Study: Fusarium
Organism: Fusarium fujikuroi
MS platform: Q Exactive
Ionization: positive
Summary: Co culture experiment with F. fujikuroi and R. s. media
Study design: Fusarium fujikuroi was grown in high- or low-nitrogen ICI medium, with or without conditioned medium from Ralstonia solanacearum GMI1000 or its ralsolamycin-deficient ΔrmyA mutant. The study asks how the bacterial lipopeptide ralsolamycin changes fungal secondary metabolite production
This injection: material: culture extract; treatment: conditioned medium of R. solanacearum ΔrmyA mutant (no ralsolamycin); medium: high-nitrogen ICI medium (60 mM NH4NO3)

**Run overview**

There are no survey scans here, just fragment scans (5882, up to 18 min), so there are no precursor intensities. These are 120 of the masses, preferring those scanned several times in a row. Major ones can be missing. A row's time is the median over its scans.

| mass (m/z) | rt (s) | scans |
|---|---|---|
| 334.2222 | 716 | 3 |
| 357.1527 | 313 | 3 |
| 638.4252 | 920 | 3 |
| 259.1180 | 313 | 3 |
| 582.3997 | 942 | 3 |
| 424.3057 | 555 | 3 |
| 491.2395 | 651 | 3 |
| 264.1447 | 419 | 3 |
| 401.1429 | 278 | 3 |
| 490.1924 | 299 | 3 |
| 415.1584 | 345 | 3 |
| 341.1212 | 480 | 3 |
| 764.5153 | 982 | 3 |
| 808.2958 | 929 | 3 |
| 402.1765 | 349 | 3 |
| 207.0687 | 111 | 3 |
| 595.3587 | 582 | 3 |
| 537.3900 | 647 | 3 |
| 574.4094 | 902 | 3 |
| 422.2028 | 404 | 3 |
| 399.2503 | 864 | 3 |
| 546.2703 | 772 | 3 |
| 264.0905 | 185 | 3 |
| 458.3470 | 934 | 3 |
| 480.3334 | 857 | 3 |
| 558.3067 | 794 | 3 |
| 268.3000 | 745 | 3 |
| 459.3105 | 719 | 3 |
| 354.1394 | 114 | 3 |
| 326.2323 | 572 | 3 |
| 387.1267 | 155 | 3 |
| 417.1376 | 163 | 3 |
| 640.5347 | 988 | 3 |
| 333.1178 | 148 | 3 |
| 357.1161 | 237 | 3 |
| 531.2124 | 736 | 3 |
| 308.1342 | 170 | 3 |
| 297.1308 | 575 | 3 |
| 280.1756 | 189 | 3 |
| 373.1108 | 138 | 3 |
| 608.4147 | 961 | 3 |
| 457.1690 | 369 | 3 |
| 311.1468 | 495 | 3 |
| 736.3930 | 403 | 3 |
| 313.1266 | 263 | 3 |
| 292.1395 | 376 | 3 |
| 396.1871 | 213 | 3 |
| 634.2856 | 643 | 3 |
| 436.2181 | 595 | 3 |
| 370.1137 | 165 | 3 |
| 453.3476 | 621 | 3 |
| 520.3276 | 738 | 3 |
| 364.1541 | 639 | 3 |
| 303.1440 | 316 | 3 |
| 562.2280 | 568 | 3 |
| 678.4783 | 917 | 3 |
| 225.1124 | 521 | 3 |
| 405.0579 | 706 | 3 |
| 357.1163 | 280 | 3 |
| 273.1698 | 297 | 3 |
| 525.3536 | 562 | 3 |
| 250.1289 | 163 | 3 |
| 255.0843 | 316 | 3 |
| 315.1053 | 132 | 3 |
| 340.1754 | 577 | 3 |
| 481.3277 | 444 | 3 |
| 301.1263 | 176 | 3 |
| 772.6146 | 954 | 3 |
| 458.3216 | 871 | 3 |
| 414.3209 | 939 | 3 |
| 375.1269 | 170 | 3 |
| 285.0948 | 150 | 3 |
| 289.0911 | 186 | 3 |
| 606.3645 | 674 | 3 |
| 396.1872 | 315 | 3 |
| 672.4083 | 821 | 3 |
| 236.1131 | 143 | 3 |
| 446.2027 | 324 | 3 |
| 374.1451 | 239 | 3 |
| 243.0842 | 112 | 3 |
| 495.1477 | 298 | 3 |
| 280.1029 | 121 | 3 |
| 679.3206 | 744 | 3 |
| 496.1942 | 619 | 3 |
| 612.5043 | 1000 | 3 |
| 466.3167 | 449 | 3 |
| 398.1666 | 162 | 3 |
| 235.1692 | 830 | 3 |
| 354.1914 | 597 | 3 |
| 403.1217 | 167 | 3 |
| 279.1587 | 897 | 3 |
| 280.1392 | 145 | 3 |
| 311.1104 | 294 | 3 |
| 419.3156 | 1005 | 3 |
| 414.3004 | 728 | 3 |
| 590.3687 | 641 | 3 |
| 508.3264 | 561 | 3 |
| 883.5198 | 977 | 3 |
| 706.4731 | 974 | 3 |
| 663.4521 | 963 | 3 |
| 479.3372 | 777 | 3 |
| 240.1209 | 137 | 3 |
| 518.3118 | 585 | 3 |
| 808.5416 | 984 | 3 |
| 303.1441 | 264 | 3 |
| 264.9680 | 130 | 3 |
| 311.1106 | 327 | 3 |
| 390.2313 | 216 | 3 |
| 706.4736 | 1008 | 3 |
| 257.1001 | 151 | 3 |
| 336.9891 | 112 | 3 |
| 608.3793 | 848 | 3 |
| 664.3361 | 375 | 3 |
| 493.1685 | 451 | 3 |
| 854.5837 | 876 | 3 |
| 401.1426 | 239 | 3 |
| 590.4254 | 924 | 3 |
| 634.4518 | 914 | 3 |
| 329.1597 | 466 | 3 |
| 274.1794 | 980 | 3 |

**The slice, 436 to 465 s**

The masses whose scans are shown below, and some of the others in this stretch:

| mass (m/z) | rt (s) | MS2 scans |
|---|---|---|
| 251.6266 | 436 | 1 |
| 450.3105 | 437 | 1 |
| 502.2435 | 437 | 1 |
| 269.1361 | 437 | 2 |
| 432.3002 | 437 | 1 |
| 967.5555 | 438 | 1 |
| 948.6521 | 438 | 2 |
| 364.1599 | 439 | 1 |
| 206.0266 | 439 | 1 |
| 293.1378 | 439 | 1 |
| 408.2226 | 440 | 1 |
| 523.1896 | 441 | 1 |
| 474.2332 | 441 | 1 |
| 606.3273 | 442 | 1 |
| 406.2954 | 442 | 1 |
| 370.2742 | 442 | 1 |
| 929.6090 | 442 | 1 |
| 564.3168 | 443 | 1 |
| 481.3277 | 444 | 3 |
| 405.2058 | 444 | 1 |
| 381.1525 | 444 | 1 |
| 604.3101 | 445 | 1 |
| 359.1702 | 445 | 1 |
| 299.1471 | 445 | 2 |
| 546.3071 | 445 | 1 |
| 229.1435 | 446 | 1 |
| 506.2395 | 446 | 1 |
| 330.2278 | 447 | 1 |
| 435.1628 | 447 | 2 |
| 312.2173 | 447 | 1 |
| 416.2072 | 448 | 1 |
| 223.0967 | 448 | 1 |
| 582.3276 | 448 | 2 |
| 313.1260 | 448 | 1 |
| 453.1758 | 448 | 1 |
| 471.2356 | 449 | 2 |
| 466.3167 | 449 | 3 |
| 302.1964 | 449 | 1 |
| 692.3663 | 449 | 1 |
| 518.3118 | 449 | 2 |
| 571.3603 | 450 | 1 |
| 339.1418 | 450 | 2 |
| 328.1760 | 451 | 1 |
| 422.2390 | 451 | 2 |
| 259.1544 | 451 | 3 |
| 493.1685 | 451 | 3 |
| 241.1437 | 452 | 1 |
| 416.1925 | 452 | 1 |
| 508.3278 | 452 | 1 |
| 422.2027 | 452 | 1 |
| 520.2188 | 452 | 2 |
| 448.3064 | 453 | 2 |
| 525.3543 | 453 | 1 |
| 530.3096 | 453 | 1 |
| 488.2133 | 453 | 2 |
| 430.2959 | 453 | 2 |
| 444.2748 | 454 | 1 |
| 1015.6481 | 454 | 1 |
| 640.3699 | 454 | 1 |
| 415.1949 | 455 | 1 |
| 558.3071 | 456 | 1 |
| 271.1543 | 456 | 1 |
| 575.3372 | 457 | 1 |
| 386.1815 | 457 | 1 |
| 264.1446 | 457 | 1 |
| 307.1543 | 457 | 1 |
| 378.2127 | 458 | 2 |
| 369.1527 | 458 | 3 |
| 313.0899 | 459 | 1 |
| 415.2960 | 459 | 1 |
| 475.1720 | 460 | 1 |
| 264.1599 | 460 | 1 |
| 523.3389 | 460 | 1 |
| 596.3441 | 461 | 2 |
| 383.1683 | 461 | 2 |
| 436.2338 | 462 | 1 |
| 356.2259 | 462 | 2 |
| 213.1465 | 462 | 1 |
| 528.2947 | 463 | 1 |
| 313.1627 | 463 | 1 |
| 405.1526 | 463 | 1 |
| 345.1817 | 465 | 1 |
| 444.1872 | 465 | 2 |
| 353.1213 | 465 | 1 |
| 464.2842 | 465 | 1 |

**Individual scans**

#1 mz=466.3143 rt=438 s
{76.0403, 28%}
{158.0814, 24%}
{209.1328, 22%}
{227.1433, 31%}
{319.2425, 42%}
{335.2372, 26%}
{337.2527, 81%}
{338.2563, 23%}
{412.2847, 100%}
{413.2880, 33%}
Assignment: Level 3: C26H43NO6 | [M+H]+ | glycocholic acid or isomer | CC(CCC(=O)NCC(=O)O)C1CCC2C3C(O)CC4CC(O)CCC4(C)C3CC(O)C12C. (Steroids and steroid derivatives).
Peaks:
- 412.2847: C26H38NO3+ (loss of 3 H2O)
- 337.2527: C24H33O+
- 319.2425: C24H31+
- 227.1433: C16H19O+
- 209.1328: C16H17+
- 158.0814: C7H12NO3+
- 76.0403: C2H6NO2+

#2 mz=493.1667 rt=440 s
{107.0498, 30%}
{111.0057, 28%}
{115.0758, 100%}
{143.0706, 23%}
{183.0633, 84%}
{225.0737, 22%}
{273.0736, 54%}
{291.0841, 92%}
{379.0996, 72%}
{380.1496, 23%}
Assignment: C22H30NaO11+; most likely C22H30O11 as [M+Na]+. No structure assigned. Confidence 0.90.
Peaks:
- 380.1496: C19H24O8+•
- 379.0996: C16H20NaO9+ (loss of C6H10O2)
- 291.0841: C13H16NaO6+
- 273.0736: C13H14NaO5+
- 225.0737: C9H14NaO5+
- 183.0633: C7H12NaO4+
- 115.0758: C6H11O2+
- 111.0057: C3H4NaO3+
- 107.0498: C7H7O+

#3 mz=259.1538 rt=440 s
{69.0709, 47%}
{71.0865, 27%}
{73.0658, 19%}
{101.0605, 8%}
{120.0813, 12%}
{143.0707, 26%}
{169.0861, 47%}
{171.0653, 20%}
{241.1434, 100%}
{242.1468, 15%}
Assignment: Best formula C13H22O5 as [M+H]+; not identified further.
Peaks:
- 241.1434: C13H21O4+ (loss of H2O)
- 171.0653: C8H11O4+ (loss of C5H12O)
- 169.0861: C9H13O3+ (loss of C4H10O2)
- 101.0605: C5H9O2+ (loss of C8H14O3)
- 73.0658: C4H9O+ (loss of C9H14O4)
- 71.0865: C5H11+ (loss of C8H12O5)
- 69.0709: C5H9+ (loss of C8H14O5)

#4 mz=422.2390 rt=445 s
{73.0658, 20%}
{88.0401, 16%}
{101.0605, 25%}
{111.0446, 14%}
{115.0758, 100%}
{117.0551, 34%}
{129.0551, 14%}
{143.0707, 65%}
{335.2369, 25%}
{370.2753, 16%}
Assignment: Low-mass fragments fit 117.0551 C5H9O3+, 101.0605 C5H9O2+, 88.0401 C3H6NO2+, 73.0658 C4H9O+. Formula candidates: C19H36NO9+, score 0.47.

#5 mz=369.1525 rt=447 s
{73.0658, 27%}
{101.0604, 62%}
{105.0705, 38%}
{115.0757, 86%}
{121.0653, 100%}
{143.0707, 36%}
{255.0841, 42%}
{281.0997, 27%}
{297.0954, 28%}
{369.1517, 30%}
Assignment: Tentative composition C18H25O8+. This scan alone may not settle the call. Confidence 0.80.
Peaks:
- 369.1517: C18H25O8+ (precursor)
- 121.0653: C8H9O+
- 115.0757: C6H11O2+
- 105.0705: C8H9+
- 101.0604: C5H9O2+
- 73.0658: C4H9O+

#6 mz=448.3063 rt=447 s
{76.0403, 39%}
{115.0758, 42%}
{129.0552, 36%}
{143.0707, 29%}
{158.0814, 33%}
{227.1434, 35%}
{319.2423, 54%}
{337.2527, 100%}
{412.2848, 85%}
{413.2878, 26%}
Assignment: [M+H-H2O]+ of C26H43NO6; probably glycocholic acid, CC(CCC(=O)NCC(=O)O)C1CCC2C3C(O)CC4CC(O)CCC4(C)C3CC(O)C12C or a near isomer. Confidence 0.75. Class: Steroids and steroid derivatives.
Peaks:
- 412.2848: C26H38NO3+ (loss of 2 H2O)
- 337.2527: C24H33O+
- 319.2423: C24H31+
- 227.1434: C16H19O+
- 158.0814: C7H12NO3+
- 129.0552: C6H9O3+
- 115.0758: C6H11O2+
- 76.0403: C2H6NO2+

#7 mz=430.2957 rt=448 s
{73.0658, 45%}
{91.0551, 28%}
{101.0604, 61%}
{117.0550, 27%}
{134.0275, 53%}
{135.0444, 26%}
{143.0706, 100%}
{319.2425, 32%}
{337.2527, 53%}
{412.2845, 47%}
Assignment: glycocholic acid, CC(CCC(=O)NCC(=O)O)C1CCC2C3C(O)CC4CC(O)CCC4(C)C3CC(O)C12C or a close isomer (C26H43NO6, [M+H-2H2O]+). Confidence 0.90. Class: Steroids and steroid derivatives.
Peaks:
- 412.2845: C26H38NO3+ (loss of H2O)
- 337.2527: C24H33O+ (loss of C2H7NO3)
- 319.2425: C24H31+
- 135.0444: C8H7O2+
- 117.0550: C5H9O3+
- 101.0604: C5H9O2+
- 91.0551: C7H7+
- 73.0658: C4H9O+
Possible structures for C26H43NO6 [M+H-2H2O]+ (probability):
- glycocholic acid, CC(CCC(=O)NCC(=O)O)C1CCC2C3C(O)CC4CC(O)CCC4(C)C3CC(O)C12C: 0.10
- not listed: 0.90

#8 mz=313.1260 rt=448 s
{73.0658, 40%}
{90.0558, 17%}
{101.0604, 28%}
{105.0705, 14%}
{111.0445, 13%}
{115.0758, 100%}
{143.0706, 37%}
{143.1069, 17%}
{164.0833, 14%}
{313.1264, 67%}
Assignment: Low-mass fragments fit 105.0705 C8H9+, 90.0558 C3H8NO2+, 73.0658 C4H9O+.

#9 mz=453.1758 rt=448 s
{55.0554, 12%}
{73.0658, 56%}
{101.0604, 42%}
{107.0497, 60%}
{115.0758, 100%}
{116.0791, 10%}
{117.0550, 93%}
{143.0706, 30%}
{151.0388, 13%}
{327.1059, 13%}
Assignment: Appears at about the same time as scan 2, and together they fit one molecule, C22H30O11, as [M+Na]+ there and [M+H-H2O]+ here. From this scan alone: Low-mass fragments fit 117.0550 C5H9O3+, 101.0604 C5H9O2+, 73.0658 C4H9O+, 55.0554 C4H7+.

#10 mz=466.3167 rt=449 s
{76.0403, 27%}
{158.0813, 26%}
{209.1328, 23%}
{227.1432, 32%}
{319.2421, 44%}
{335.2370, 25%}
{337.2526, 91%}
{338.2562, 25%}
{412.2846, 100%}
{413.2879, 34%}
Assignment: [M+H]+ of C26H43NO6. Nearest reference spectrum glycocholic acid, CC(CCC(=O)NCC(=O)O)C1CCC2C3C(O)CC4CC(O)CCC4(C)C3CC(O)C12C; the fit is partial, so an isomer is as likely. (Lipids and lipid-like molecules > Steroids and steroid derivatives).
Peaks:
- 412.2846: C26H38NO3+ (loss of 3 H2O)
- 337.2526: C24H33O+
- 319.2421: C24H31+
- 227.1432: C16H19O+
- 209.1328: C16H17+
- 158.0813: C7H12NO3+
- 76.0403: C2H6NO2+

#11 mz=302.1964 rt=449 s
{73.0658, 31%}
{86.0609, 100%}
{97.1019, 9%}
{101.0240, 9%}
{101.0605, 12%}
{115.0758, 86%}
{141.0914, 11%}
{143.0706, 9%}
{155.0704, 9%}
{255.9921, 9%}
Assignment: The ion is C15H28NO5+. Confidence 0.96.
Peaks:
- 155.0704: C8H11O3+ (loss of C7H17NO2)
- 141.0914: C8H13O2+ (loss of C7H15NO3)
- 115.0758: C6H11O2+ (loss of C9H17NO3)
- 101.0605: C5H9O2+
- 101.0240: C4H5O3+
- 97.1019: C7H13+
- 86.0609: C4H8NO+
- 73.0658: C4H9O+
Possible structures for C15H27NO5 [M+H]+ (probability):
- O=C(O)CCCCCCCCCC(=O)NCCCC(=O)O (in silico): 0.12
- not listed: 0.88

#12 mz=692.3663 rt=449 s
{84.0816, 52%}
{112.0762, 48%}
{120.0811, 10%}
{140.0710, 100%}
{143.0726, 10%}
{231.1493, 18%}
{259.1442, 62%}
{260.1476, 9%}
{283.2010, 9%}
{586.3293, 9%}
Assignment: Low-mass fragments fit 120.0811 C8H10N+, 84.0816 C5H10N+.

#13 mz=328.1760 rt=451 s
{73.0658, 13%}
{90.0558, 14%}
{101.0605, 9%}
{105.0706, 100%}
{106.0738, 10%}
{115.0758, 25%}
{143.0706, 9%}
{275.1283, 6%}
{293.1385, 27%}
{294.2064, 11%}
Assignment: Tentative composition C16H26NO6+. Confidence 0.65.
Peaks:
- 293.1385: C16H21O5+ (loss of H2O + NH3)
- 275.1283: C16H19O4+ (loss of 2 H2O + NH3)
- 115.0758: C6H11O2+
- 105.0706: C8H9+
- 101.0605: C5H9O2+
- 73.0658: C4H9O+

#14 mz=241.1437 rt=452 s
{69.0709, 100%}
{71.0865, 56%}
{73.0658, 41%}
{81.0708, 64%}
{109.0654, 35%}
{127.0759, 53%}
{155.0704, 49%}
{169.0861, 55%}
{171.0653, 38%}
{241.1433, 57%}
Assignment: The ion is C13H21O4+. This ion alone may not settle the call. Confidence 0.92.
Peaks:
- 241.1433: C13H21O4+ (precursor)
- 171.0653: C8H11O4+ (loss of C5H10)
- 169.0861: C9H13O3+ (loss of C4H8O)
- 155.0704: C8H11O3+ (loss of C5H10O)
- 127.0759: C7H11O2+ (loss of C6H10O2)
- 109.0654: C7H9O+ (loss of C6H12O3)
- 81.0708: C6H9+ (loss of C7H12O4)
- 73.0658: C4H9O+ (loss of C9H12O3)
- 71.0865: C5H11+ (loss of C8H10O4)
- 69.0709: C5H9+ (loss of C8H12O4)

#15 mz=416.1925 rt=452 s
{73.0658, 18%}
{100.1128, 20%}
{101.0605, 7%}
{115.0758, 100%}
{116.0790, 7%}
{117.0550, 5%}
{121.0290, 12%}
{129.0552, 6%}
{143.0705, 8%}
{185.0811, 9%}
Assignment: Low-mass fragments fit 101.0605 C5H9O2+, 100.1128 C6H14N+, 73.0658 C4H9O+. Formula candidates: C19H30NO9+, score 0.49.

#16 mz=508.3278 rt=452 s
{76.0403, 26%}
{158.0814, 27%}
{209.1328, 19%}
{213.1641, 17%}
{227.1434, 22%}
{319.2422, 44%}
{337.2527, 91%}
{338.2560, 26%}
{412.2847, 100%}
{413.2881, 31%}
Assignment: C28H46NO7+; most likely C28H45NO7 as [M+H]+. No structure assigned. Confidence 0.93. Class: Steroids and steroid derivatives.
Peaks:
- 412.2847: C26H38NO3+
- 227.1434: C16H19O+
- 213.1641: C16H21+
- 209.1328: C16H17+
- 158.0814: C7H12NO3+
- 76.0403: C2H6NO2+

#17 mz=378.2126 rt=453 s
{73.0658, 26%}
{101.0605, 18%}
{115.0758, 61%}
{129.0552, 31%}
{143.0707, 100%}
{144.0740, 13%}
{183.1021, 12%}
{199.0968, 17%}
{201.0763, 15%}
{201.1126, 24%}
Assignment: C17H32NO8+; most likely C17H28O8 as [M+NH4]+. No structure assigned. Confidence 0.99.
Peaks:
- 201.1126: C10H17O4+ (loss of C7H15NO4)
- 201.0763: C9H13O5+ (loss of C8H19NO3)
- 199.0968: C10H15O4+ (loss of C7H17NO4)
- 183.1021: C10H15O3+ (loss of C7H17NO5)
- 129.0552: C6H9O3+
- 115.0758: C6H11O2+
- 101.0605: C5H9O2+
- 73.0658: C4H9O+

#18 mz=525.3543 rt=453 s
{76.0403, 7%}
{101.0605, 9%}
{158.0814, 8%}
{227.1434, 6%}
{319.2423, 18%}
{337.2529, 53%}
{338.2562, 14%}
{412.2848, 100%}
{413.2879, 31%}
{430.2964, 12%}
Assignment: Elutes with scan 16, and the two masses fit one molecule, C28H45NO7, as [M+H]+ there and [M+NH4]+ here. So this ion is probably C28H49N2O7+.

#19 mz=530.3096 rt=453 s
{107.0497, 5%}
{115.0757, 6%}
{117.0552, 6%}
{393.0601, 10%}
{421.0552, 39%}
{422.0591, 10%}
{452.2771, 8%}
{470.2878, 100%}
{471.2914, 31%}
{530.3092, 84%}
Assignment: Comes out with scan 16, and together they fit one molecule, C28H45NO7, as [M+H]+ there and [M+Na]+ here. The ion is then C28H45NNaO7+.
Peaks:
- 530.3092: C28H45NNaO7+ (precursor)
- 470.2878: C26H41NNaO5+ (loss of C2H4O2)
- 452.2771: C26H39NNaO4+ (loss of C2H6O3)
- 117.0552: C5H9O3+
- 115.0757: C6H11O2+
- 107.0497: C7H7O+

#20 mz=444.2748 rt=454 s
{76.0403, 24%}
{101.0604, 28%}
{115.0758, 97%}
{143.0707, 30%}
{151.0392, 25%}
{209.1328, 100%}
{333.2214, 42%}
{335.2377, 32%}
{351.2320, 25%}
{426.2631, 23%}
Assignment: Tentative composition C26H38NO5+. Confidence 0.77. Class: Steroids and steroid derivatives.
Peaks:
- 426.2631: C26H36NO4+ (loss of H2O)
- 351.2320: C24H31O2+ (loss of C2H7NO3)
- 335.2377: C24H31O+ (loss of C2H7NO4)
- 333.2214: C24H29O+
- 209.1328: C16H17+
- 151.0392: C8H7O3+
- 115.0758: C6H11O2+
- 101.0604: C5H9O2+
- 76.0403: C2H6NO2+

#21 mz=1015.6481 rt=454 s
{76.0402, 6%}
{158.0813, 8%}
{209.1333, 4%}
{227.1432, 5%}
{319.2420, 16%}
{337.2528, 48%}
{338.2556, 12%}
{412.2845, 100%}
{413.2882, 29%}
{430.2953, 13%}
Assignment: Elutes with scan 16, and the two masses fit one molecule, C28H45NO7, as [M+H]+ there and [2M+H]+ here. That would make the ion C56H91N2O14+.
Peaks:
- 430.2953: C26H40NO4+
- 412.2845: C26H38NO3+
- 337.2528: C24H33O+
- 319.2420: C24H31+
- 227.1432: C16H19O+
- 209.1333: C16H17+
- 158.0813: C7H12NO3+
- 76.0402: C2H6NO2+
Possible structures for C28H45NO7 [2M+H]+ (probability):
- CC(=O)OC1CCC2(C)C(C1)CC(O)C1C2CC(O)C2(C)C(C(C)CCC(=O)NCC(=O)O)CCC12 (in silico): 0.07
- CC(=O)OC1CC2CC(O)CCC2(C)C2CC(O)C3(C)C(C(C)CCC(=O)NCC(=O)O)CCC3C12 (in silico): 0.05
- CC(=O)OC1CC2C(C(O)CC3CC(O)CCC32C)C2CCC(C(C)CCC(=O)NCC(=O)O)C12C (in silico): 0.03
- not listed: 0.85

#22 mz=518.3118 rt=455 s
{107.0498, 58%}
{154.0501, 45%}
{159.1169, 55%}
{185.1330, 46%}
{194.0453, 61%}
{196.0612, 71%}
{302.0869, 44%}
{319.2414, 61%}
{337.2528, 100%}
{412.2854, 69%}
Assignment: Tentative composition C29H44NO7+. Confidence 0.56.
Peaks:
- 412.2854: C26H38NO3+ (loss of C3H6O4)
- 337.2528: C24H33O+ (loss of C5H11NO6)
- 319.2414: C24H31+ (loss of C5H13NO7)
- 196.0612: C9H10NO4+
- 194.0453: C9H8NO4+
- 185.1330: C14H17+
- 159.1169: C12H15+
- 154.0501: C7H8NO3+
- 107.0498: C7H7O+

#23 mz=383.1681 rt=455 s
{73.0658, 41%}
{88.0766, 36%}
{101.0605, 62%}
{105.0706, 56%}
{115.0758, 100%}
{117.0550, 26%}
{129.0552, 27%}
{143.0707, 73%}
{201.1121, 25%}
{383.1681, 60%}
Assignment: Elutes with scan 17, and the two masses fit one molecule, C17H28O8, as [M+NH4]+ there and [M+Na]+ here. Without that clue: Low-mass fragments fit 117.0550 C5H9O3+, 105.0706 C8H9+, 101.0605 C5H9O2+, 88.0766 C4H10NO+, 73.0658 C4H9O+.

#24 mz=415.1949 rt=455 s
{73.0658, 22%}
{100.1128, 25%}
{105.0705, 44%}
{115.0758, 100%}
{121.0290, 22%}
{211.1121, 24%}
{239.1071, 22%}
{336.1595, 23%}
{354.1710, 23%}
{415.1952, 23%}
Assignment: Low-mass fragments fit 105.0705 C8H9+, 100.1128 C6H14N+, 73.0658 C4H9O+.

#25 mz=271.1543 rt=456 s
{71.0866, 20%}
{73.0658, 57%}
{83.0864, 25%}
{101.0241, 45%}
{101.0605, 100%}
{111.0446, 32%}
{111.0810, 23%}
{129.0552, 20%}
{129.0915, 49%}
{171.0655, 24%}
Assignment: Tentative composition C14H23O5+. Confidence 0.75.
Peaks:
- 171.0655: C8H11O4+ (loss of C6H12O)
- 129.0915: C7H13O2+ (loss of C7H10O3)
- 129.0552: C6H9O3+ (loss of C8H14O2)
- 111.0810: C7H11O+ (loss of C7H12O4)
- 111.0446: C6H7O2+ (loss of C8H16O3)
- 101.0605: C5H9O2+ (loss of C9H14O3)
- 101.0241: C4H5O3+ (loss of C10H18O2)
- 83.0864: C6H11+ (loss of C8H12O5)
- 73.0658: C4H9O+ (loss of C10H14O4)
- 71.0866: C5H11+

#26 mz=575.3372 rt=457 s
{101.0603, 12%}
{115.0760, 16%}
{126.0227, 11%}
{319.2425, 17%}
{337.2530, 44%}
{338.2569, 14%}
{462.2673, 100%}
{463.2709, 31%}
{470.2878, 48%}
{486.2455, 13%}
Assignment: C28H51N2O8S+; most likely C28H47NO8S as [M+NH4]+. No structure assigned. Confidence 0.95. Class: Steroids and steroid derivatives.
Peaks:
- 470.2878: C25H42O8+•
- 462.2673: C26H40NO4S+
- 337.2530: C16H37N2O3S+
- 319.2425: C16H35N2O2S+
- 126.0227: C2H8NO3S+
- 115.0760: C6H11O2+
- 101.0603: C5H9O2+

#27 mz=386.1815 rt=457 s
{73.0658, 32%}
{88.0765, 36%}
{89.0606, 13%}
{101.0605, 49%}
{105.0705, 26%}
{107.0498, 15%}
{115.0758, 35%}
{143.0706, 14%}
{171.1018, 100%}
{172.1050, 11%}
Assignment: Formula candidates: C18H28NO8+, score 0.80. If C18H28NO8+: fragment formulas: 171.1018 C9H15O3+, 115.0758 C6H11O2+, 107.0498 C7H7O+, 105.0705 C8H9+, 101.0605 C5H9O2+, 89.0606 C4H9O2+, 73.0658 C4H9O+.

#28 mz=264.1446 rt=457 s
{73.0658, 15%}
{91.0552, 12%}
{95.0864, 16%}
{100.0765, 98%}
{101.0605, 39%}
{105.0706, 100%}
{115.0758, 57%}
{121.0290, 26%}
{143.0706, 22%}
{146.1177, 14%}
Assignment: The ion is C11H22NO6+. Confidence 0.97.
Peaks:
- 121.0290: C7H5O2+
- 115.0758: C6H11O2+ (loss of C5H11NO4)
- 105.0706: C8H9+
- 101.0605: C5H9O2+ (loss of C6H13NO4)
- 95.0864: C7H11+ (loss of C4H11NO6)
- 91.0552: C7H7+
- 73.0658: C4H9O+ (loss of C7H13NO5)

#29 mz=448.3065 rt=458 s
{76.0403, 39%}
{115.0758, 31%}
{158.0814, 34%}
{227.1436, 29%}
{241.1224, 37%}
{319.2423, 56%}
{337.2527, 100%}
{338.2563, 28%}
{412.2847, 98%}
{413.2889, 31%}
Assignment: The ion is C26H42NO5+. Confidence 1.00. Class: Steroids and steroid derivatives.
Peaks:
- 412.2847: C26H38NO3+ (loss of 2 H2O)
- 337.2527: C24H33O+
- 319.2423: C24H31+
- 241.1224: C16H17O2+
- 227.1436: C16H19O+
- 158.0814: C7H12NO3+
- 115.0758: C6H11O2+
- 76.0403: C2H6NO2+

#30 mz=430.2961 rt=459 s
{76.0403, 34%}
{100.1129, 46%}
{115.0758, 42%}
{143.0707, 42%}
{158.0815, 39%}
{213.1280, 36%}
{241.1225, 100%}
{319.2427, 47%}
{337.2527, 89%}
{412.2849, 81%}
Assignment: The ion is C26H40NO4+. Confidence 0.99. Class: Steroids and steroid derivatives.
Peaks:
- 412.2849: C26H38NO3+ (loss of H2O)
- 337.2527: C24H33O+ (loss of C2H7NO3)
- 319.2427: C24H31+
- 241.1225: C16H17O2+ (loss of C10H23NO2)
- 213.1280: C15H17O+
- 158.0815: C7H12NO3+
- 115.0758: C6H11O2+
- 100.1129: C6H14N+
- 76.0403: C2H6NO2+

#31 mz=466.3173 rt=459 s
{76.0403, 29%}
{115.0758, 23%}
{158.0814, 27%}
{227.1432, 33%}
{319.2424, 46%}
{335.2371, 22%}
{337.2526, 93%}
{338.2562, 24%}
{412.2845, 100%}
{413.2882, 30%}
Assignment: [M+H]+ of C26H43NO6. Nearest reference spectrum glycocholic acid, CC(CCC(=O)NCC(=O)O)C1CCC2C3C(O)CC4CC(O)CCC4(C)C3CC(O)C12C; the fit is partial, so an isomer is as likely. (Steroids and steroid derivatives).
Peaks:
- 412.2845: C26H38NO3+ (loss of 3 H2O)
- 337.2526: C24H33O+
- 319.2424: C24H31+
- 227.1432: C16H19O+
- 158.0814: C7H12NO3+
- 76.0403: C2H6NO2+

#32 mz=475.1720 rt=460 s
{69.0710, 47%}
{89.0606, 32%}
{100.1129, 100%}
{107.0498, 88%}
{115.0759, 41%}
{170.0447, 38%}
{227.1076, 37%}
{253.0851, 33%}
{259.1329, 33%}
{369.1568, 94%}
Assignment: Low-mass fragments fit 100.1129 C6H14N+, 89.0606 C4H9O2+, 69.0710 C5H9+. Formula candidates: C23H27N2O9+, score 0.10.

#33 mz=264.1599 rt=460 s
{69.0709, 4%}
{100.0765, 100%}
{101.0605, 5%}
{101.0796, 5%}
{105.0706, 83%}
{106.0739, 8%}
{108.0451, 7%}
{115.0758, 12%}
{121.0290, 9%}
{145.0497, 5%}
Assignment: C15H22NO3+; most likely C15H21NO3 as [M+H]+. No structure assigned. Confidence 0.98.
Peaks:
- 121.0290: C7H5O2+ (loss of C8H17NO)
- 115.0758: C6H11O2+ (loss of C9H11NO)
- 108.0451: C6H6NO+ (loss of C9H16O2)
- 105.0706: C8H9+ (loss of C7H13NO3)
- 101.0605: C5H9O2+ (loss of C10H13NO)
- 100.0765: C5H10NO+ (loss of C10H12O2)
- 69.0709: C5H9+ (loss of C10H13NO3)

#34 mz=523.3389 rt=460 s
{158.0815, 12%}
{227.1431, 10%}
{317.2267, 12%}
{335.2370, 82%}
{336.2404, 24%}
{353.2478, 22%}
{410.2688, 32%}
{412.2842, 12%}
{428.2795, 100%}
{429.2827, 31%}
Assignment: C28H47N2O7+; most likely C28H43NO7 as [M+NH4]+. No structure assigned.

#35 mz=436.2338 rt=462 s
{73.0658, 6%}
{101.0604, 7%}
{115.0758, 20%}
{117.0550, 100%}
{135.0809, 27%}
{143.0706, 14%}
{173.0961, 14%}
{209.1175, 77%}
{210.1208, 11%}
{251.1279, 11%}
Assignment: C23H34NO7+; most likely C23H30O7 as [M+NH4]+. No structure assigned. Confidence 0.97. Class: Benzene and substituted derivatives.
Peaks:
- 251.1279: C14H19O4+ (loss of C9H15NO3)
- 209.1175: C12H17O3+
- 173.0961: C12H13O+
- 135.0809: C9H11O+
- 117.0550: C5H9O3+
- 115.0758: C6H11O2+
- 101.0604: C5H9O2+
- 73.0658: C4H9O+

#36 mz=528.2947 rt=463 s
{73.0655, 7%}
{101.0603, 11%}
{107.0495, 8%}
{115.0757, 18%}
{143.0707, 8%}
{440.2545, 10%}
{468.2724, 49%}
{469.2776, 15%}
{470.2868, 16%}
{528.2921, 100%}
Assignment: Elutes with scan 34, and the two masses fit one molecule, C28H43NO7, as [M+NH4]+ there and [M+Na]+ here. The ion is then C28H43NNaO7+.
Peaks:
- 528.2921: C28H43NNaO7+ (precursor)
- 470.2868: C26H41NNaO5+ (loss of C2H2O2)
- 468.2724: C26H39NNaO5+ (loss of C2H4O2)
- 115.0757: C6H11O2+
- 107.0495: C7H7O+
- 101.0603: C5H9O2+
- 73.0655: C4H9O+

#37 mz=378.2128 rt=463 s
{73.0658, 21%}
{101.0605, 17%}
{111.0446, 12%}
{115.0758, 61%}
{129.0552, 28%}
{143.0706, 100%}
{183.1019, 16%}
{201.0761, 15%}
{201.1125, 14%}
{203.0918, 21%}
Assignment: C17H32NO8+; most likely C17H28O8 as [M+NH4]+. No structure assigned. Confidence 0.99.
Peaks:
- 203.0918: C9H15O5+ (loss of C8H17NO3)
- 201.1125: C10H17O4+ (loss of C7H15NO4)
- 201.0761: C9H13O5+ (loss of C8H19NO3)
- 183.1019: C10H15O3+ (loss of C7H17NO5)
- 129.0552: C6H9O3+
- 115.0758: C6H11O2+
- 111.0446: C6H7O2+
- 101.0605: C5H9O2+
- 73.0658: C4H9O+

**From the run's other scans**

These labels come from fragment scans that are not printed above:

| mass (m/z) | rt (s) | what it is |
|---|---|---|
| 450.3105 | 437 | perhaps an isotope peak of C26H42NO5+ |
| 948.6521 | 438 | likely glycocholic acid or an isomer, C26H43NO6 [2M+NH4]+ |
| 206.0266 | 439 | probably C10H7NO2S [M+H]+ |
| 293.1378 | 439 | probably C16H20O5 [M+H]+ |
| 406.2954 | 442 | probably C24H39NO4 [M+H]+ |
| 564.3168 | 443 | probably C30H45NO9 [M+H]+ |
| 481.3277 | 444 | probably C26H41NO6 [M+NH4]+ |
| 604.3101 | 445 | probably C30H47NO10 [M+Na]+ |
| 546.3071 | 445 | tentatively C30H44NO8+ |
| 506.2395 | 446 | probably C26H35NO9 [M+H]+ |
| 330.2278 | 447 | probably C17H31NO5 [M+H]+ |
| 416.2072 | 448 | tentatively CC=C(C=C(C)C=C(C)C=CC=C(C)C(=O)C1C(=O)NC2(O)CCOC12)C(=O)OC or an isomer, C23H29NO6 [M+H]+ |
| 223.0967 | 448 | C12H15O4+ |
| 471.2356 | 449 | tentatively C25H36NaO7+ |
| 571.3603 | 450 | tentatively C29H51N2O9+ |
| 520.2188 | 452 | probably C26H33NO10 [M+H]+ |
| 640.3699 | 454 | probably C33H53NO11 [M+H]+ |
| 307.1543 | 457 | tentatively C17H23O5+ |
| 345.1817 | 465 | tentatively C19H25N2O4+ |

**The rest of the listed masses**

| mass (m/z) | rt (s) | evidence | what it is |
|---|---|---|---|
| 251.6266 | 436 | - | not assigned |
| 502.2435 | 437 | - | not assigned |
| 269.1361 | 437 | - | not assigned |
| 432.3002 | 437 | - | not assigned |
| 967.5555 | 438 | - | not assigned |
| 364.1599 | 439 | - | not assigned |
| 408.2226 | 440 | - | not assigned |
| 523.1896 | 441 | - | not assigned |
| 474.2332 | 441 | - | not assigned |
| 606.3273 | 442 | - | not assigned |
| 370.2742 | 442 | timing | probably [M+H-2H2O]+ of the molecule that gives 406.2954 (C24H39NO4) |
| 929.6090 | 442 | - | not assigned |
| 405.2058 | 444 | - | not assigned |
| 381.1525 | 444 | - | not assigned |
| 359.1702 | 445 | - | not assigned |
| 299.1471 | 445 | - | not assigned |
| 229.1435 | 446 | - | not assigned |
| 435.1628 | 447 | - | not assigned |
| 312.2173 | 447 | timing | probably [M+H-H2O]+ of the molecule that gives 330.2278 (C17H31NO5) |
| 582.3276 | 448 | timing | probably [M+H]+ of the molecule that gives 604.3101 (C30H47NO10) |
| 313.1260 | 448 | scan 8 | not assigned |
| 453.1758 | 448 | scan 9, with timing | probably [M+H-H2O]+ of the molecule that gives 493.1685 (C22H30O11) |
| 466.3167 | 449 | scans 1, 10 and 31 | tentatively glycocholic acid or an isomer, C26H43NO6 [M+H]+ |
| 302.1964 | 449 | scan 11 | C15H28NO5+ |
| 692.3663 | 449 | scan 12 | not assigned |
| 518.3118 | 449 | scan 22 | tentatively C29H44NO7+ |
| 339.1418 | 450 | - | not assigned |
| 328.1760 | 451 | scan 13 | tentatively C16H26NO6+ |
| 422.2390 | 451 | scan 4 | not assigned |
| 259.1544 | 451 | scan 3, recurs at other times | probably C13H22O5 [M+H]+ (perhaps background, or a peak's tail) |
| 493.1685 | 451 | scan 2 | probably C22H30O11 [M+Na]+ |
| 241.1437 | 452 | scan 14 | probably C13H21O4+ |
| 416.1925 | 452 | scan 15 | not assigned |
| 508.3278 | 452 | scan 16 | probably C28H45NO7 [M+H]+ |
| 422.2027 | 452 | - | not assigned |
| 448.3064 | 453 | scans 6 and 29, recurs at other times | likely glycocholic acid or an isomer, C26H43NO6 [M+H-H2O]+ (perhaps background, or a peak's tail) |
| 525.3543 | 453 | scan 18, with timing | probably [M+NH4]+ of the molecule that gives 508.3278 (C28H45NO7) |
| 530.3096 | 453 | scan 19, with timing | probably [M+Na]+ of the molecule that gives 508.3278 (C28H45NO7) |
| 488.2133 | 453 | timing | probably [M+NH4]+ of the molecule that gives 493.1685 (C22H30O11) |
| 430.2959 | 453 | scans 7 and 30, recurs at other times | glycocholic acid or an isomer, C26H43NO6 [M+H-2H2O]+ (perhaps background, or a peak's tail) |
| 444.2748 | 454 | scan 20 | tentatively C26H38NO5+ |
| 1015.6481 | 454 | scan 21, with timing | probably [2M+H]+ of the molecule that gives 508.3278 (C28H45NO7) |
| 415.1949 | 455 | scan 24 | not assigned |
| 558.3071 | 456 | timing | probably [M+H]+ of the molecule that gives 575.3372 (C28H47NO8S) |
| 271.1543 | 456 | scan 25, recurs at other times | tentatively C14H23O5+ (perhaps background, or a peak's tail) |
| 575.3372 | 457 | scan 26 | probably C28H47NO8S [M+NH4]+ |
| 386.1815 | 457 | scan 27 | not assigned |
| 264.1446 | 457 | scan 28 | C11H22NO6+ |
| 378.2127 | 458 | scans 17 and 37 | probably C17H28O8 [M+NH4]+ |
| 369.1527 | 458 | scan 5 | tentatively C18H25O8+ |
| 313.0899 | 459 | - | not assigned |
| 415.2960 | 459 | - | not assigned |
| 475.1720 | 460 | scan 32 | not assigned |
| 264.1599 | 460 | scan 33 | probably C15H21NO3 [M+H]+ |
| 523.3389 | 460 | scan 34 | probably C28H43NO7 [M+NH4]+ |
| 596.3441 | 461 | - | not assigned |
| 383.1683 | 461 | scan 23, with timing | probably [M+Na]+ of the molecule that gives 378.2127 (C17H28O8) |
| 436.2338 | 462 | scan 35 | probably C23H30O7 [M+NH4]+ |
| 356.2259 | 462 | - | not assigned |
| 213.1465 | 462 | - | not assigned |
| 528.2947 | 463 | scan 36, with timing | probably [M+Na]+ of the molecule that gives 523.3389 (C28H43NO7) |
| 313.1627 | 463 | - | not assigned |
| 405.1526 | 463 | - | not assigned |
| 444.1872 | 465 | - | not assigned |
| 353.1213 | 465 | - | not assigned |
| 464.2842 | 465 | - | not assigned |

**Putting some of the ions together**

- At 442 s, 2 masses probably come from one molecule, C24H39NO4: 406.2954 [M+H]+ and 370.2742 [M+H-2H2O]+.
- At 445 s, 2 masses probably come from one molecule, C30H47NO10: 604.3101 [M+Na]+ and 582.3276 [M+H]+.
- At 447 s, 2 masses probably come from one molecule, C17H31NO5: 330.2278 [M+H]+ and 312.2173 [M+H-H2O]+.
- At 451 s, 3 masses probably come from one molecule, C22H30O11: 493.1685 [M+Na]+, 488.2133 [M+NH4]+ and 453.1758 [M+H-H2O]+.
- At 452 s, 4 masses probably come from one molecule, C28H45NO7: 508.3278 [M+H]+, 530.3096 [M+Na]+, 525.3543 [M+NH4]+ and 1015.6481 [2M+H]+.
- At 457 s, 2 masses probably come from one molecule, C28H47NO8S: 575.3372 [M+NH4]+ and 558.3071 [M+H]+.
- At 458 s, 2 masses probably come from one molecule, C17H28O8: 378.2127 [M+NH4]+ and 383.1683 [M+Na]+.
- At 460 s, 2 masses probably come from one molecule, C28H43NO7: 523.3389 [M+NH4]+ and 528.2947 [M+Na]+.